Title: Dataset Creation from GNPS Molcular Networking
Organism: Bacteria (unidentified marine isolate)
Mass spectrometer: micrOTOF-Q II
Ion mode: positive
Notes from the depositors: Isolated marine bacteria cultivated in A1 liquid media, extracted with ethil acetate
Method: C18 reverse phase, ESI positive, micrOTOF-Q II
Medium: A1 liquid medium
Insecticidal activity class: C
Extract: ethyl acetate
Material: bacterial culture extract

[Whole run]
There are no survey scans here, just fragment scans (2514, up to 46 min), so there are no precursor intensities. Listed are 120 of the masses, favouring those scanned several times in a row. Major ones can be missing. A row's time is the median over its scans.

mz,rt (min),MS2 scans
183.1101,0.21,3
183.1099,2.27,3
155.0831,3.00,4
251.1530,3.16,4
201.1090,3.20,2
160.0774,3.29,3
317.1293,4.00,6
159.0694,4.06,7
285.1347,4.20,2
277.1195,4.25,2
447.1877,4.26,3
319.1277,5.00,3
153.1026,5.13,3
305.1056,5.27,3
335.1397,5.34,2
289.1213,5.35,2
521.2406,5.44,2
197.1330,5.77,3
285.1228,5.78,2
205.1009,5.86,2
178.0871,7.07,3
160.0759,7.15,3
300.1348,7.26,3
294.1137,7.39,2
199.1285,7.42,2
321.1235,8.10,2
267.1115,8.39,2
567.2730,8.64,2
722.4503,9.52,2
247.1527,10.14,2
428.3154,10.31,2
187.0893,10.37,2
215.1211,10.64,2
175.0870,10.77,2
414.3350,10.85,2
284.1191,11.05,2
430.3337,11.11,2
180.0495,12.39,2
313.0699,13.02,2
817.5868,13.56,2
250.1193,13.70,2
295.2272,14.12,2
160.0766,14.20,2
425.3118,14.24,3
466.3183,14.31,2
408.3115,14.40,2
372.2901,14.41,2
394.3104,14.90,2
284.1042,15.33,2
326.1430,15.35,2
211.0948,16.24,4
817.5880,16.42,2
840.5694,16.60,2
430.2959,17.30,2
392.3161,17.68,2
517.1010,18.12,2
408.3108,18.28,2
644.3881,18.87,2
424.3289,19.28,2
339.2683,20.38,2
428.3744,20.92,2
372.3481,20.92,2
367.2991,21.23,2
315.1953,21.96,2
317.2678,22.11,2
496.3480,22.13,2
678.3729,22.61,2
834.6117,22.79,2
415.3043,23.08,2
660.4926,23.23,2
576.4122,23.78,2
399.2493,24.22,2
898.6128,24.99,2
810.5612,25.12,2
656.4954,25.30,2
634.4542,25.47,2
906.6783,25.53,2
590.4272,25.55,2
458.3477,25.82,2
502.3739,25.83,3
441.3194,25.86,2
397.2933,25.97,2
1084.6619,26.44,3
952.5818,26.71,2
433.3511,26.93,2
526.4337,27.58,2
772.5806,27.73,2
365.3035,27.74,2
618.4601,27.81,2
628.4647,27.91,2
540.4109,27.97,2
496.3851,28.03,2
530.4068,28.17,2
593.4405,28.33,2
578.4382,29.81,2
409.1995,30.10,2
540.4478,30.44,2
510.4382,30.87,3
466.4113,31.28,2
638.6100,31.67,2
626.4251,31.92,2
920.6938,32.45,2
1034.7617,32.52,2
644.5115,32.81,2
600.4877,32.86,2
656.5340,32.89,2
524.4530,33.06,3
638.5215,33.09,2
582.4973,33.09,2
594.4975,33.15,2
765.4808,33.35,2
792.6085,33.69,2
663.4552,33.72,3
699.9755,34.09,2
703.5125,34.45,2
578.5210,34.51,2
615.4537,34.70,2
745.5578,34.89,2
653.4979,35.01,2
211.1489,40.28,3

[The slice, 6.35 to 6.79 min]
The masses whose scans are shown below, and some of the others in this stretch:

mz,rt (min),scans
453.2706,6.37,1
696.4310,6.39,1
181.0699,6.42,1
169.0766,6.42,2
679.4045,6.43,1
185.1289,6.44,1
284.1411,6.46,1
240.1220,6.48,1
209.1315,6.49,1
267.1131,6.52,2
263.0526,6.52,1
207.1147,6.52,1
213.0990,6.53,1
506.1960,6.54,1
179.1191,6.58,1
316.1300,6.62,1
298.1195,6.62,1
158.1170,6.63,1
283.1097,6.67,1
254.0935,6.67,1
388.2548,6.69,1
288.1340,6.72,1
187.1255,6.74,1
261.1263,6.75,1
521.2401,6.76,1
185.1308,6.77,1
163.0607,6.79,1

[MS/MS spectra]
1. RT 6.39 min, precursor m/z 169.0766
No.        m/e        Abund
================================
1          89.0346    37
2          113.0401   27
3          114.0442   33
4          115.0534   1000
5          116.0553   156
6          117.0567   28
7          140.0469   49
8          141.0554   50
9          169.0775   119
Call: Likely formula C11H8N2 ([M+H]+, ion C11H9N2+). This scan alone may not settle the call.
Peak assignments:
  115.0534 C9H7+ (loss of C2H2N2)

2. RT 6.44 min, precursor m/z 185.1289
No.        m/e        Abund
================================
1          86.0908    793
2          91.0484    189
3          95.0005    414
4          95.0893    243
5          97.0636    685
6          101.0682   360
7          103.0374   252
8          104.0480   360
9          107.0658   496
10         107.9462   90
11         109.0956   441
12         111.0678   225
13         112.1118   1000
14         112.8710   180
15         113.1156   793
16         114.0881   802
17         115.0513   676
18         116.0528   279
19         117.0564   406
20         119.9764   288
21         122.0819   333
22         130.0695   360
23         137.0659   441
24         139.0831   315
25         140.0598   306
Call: Best ion formula, uncertain: C9H17N2O2+. Some main peaks are unassigned, so the spectrum may be mixed.

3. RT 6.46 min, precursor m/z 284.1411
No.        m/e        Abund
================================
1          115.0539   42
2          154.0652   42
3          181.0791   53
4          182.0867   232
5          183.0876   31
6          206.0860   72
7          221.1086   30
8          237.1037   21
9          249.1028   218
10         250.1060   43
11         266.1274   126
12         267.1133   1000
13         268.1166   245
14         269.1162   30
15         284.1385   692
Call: Likely formula C16H17N3O2 ([M+H]+, ion C16H18N3O2+). Class: Harmala alkaloids.
Peak assignments:
  115.0539 C9H7+
  154.0652 C11H8N+
  249.1028 C16H13N2O+ (loss of H2O + NH3)
  266.1274 C16H16N3O+ (loss of H2O)
  267.1133 C16H15N2O2+ (loss of NH3)
  284.1385 C16H18N3O2+ (precursor)
Structure candidates for C16H17N3O2 [M+H]+, most likely first:
  NC(=O)C(CCO)Cc1nccc2c1[nH]c1ccccc12 (in silico) 16%
  not listed 84%

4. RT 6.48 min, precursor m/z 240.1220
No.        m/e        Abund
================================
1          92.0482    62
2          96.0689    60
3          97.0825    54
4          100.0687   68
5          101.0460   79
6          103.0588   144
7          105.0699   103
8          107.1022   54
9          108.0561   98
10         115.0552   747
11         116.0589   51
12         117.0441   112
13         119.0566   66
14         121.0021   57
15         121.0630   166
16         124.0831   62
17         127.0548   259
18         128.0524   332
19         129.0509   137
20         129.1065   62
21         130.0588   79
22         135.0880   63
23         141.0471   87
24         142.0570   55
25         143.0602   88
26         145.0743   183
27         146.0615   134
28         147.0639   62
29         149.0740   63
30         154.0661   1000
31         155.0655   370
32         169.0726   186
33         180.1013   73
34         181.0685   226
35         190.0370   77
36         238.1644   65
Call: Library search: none. No formula scored well. Low-mass fragments fit 105.0699 C8H9+.

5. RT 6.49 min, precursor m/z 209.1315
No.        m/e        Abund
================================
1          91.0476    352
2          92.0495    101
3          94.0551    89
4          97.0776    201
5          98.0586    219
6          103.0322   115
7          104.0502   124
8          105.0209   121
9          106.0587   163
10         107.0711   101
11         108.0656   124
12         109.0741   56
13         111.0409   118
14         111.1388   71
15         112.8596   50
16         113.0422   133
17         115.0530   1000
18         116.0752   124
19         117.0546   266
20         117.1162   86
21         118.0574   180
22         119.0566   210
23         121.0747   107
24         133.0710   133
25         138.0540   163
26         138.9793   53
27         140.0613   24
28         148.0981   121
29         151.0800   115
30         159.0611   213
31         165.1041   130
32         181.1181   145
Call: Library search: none. No formula scored well.

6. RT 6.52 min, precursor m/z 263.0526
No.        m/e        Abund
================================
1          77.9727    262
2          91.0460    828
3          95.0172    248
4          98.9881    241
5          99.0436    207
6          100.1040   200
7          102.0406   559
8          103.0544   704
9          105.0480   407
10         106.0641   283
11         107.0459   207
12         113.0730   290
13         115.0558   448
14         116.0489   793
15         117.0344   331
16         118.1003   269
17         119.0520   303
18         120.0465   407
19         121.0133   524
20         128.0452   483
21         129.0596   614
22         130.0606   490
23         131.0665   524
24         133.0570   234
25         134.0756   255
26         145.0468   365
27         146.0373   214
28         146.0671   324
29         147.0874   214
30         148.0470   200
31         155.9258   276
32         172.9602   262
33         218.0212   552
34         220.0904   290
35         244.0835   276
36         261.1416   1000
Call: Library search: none. No formula scored well. Low-mass fragments fit 116.0489 C8H6N+, 103.0544 C8H7+.

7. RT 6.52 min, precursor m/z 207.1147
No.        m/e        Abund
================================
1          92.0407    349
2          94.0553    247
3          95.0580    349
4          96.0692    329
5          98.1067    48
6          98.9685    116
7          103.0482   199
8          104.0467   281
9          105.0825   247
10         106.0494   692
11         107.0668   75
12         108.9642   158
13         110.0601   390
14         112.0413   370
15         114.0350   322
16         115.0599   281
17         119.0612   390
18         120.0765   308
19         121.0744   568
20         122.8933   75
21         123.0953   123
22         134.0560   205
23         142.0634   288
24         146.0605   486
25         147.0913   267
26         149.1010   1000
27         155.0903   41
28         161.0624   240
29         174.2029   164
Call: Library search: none. No formula scored well. Precursor loses C2H4O2 to 147.0913.

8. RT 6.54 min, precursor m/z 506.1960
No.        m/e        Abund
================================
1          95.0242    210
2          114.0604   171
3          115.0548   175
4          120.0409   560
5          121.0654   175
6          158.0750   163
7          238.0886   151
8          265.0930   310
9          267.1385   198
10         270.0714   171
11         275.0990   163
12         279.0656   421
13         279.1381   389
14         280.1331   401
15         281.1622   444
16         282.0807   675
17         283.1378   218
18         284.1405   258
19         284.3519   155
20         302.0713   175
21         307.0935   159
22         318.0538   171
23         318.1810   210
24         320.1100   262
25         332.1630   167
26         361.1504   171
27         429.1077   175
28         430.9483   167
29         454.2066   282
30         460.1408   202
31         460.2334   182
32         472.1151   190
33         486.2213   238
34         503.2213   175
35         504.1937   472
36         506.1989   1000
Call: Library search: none. No formula scored well. Low-mass fragments fit 121.0654 C8H9O+, 115.0548 C9H7+.

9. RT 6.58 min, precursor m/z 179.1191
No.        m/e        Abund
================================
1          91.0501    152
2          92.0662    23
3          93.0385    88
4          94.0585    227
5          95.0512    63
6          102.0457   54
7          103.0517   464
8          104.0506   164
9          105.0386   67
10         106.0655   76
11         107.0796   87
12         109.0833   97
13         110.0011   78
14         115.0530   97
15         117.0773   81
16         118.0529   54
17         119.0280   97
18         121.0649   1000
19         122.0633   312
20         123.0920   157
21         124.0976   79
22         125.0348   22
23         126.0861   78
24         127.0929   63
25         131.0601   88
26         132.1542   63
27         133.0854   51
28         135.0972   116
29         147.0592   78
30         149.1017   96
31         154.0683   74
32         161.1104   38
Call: Best ion formula, uncertain: C10H15N2O+.

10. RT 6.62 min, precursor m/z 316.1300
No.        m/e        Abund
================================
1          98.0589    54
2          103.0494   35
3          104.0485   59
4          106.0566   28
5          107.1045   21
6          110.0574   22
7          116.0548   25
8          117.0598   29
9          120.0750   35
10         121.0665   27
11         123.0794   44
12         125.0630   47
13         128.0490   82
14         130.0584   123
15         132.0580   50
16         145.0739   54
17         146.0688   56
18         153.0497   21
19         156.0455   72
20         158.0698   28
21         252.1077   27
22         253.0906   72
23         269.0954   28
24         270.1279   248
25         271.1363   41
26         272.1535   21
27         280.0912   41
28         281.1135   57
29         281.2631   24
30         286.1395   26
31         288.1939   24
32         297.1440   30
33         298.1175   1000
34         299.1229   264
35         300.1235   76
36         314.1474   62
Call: Best ion formula, uncertain: C16H18N3O4+.
Peak assignments:
  98.0589 C5H8NO+
  104.0485 C7H6N+
  123.0794 C8H11O+
  128.0490 C9H6N+
  298.1175 C16H16N3O3+ (loss of H2O)

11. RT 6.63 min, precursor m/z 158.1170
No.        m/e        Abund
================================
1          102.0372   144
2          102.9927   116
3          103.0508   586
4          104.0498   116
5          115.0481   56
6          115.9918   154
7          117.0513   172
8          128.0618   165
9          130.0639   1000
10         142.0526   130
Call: Best ion formula, uncertain: C8H16NO2+. This scan alone may not settle the call. Some main peaks are unassigned, so the spectrum may be mixed.

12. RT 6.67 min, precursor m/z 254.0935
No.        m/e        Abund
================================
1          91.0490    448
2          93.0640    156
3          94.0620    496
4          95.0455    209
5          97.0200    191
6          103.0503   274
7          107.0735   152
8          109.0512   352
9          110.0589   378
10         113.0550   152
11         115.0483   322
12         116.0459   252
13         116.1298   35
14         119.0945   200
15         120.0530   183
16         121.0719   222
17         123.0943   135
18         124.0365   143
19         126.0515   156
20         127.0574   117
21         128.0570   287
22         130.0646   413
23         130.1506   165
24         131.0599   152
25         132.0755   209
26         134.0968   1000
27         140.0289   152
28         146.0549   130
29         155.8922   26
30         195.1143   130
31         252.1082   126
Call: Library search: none. Tentative formulas, best first: C14H12N3O2+, score 0.78. Top candidate: [M+H]+ of C14H11N3O2. If C14H12N3O2+: assigned product ions: 131.0599 C8H7N2+, 130.0646 C9H8N+, 116.0459 C3H6N3O2+, 115.0483 C4H7N2O2+, 110.0589 C6H8NO+.

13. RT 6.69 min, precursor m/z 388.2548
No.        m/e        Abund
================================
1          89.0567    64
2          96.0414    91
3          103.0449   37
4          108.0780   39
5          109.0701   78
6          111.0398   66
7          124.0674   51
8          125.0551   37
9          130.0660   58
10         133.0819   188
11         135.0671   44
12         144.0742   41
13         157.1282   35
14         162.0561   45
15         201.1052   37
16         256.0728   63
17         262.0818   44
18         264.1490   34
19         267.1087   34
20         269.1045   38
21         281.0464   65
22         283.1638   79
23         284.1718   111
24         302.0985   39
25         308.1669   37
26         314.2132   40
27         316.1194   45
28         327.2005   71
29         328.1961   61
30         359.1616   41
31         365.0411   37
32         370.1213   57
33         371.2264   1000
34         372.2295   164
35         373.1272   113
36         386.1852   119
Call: [M+NH4]+ of C16H34O9, probably Octaethylene glycol, OCCOCCOCCOCCOCCOCCOCCOCCO. Class: Organooxygen compounds. This scan alone may not settle the call.
Peak assignments:
  327.2005 C14H31O8+ from *OCCOCCOCCOCCOCCOCCOCCO
  328.1961 C13H30NO8+ (loss of C3H8O)
  371.2264 C16H35O9+ (loss of NH3)
Structure candidates for C16H34O9 [M+NH4]+, most likely first:
  Octaethylene glycol, OCCOCCOCCOCCOCCOCCOCCOCCO 80%
  not listed 20%

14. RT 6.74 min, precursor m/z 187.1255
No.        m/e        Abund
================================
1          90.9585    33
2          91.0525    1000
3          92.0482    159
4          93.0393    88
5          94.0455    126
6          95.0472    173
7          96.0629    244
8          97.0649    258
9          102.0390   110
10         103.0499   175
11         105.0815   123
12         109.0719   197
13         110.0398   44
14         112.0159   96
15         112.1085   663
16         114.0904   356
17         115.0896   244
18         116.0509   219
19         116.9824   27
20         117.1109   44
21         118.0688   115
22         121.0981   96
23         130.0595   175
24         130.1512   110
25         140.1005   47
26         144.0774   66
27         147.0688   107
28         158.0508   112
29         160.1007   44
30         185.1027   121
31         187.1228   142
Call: Best ion formula, uncertain: C12H15N2+. The call may need more than this one scan. Some main peaks are unassigned, so the spectrum may be mixed.

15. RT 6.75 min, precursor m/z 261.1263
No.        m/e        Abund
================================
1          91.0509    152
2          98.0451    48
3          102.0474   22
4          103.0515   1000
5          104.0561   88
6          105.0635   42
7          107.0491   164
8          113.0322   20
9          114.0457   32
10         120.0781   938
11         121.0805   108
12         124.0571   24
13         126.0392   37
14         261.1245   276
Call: Best ion formula, uncertain: C14H17N2O3+.
Peak assignments:
  91.0509 C2H7N2O2+
  107.0491 C7H7O+
  261.1245 C14H17N2O3+ (precursor)

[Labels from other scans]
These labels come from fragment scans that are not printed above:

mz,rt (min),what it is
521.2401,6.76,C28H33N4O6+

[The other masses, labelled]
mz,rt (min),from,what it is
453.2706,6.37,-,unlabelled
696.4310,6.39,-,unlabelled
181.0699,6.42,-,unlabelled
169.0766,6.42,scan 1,probably C11H8N2 [M+H]+
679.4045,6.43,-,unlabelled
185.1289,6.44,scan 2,tentatively C9H17N2O2+ (the spectrum may be mixed)
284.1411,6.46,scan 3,probably C16H17N3O2 [M+H]+
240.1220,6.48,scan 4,unlabelled
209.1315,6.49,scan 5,unlabelled
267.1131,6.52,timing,probably [M+H-NH3]+ of the molecule that gives 284.1411 (C16H17N3O2)
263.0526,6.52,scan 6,unlabelled
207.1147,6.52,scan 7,unlabelled
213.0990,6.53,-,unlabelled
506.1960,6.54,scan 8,unlabelled
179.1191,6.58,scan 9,tentatively C10H15N2O+
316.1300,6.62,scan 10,tentatively C16H18N3O4+
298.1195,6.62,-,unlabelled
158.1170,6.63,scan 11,tentatively C8H16NO2+ (the spectrum may be mixed)
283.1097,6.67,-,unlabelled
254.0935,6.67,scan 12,unlabelled
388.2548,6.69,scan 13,"likely Octaethylene glycol, C16H34O9 [M+NH4]+, usually a lab contaminant"
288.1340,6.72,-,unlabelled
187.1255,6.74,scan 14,tentatively C12H15N2+ (the spectrum may be mixed)
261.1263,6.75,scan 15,tentatively C14H17N2O3+
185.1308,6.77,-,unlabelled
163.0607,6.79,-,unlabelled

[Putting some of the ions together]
- At 6.46 min, 2 masses probably come from one molecule, C16H17N3O2: 284.1411 [M+H]+ and 267.1131 [M+H-NH3]+.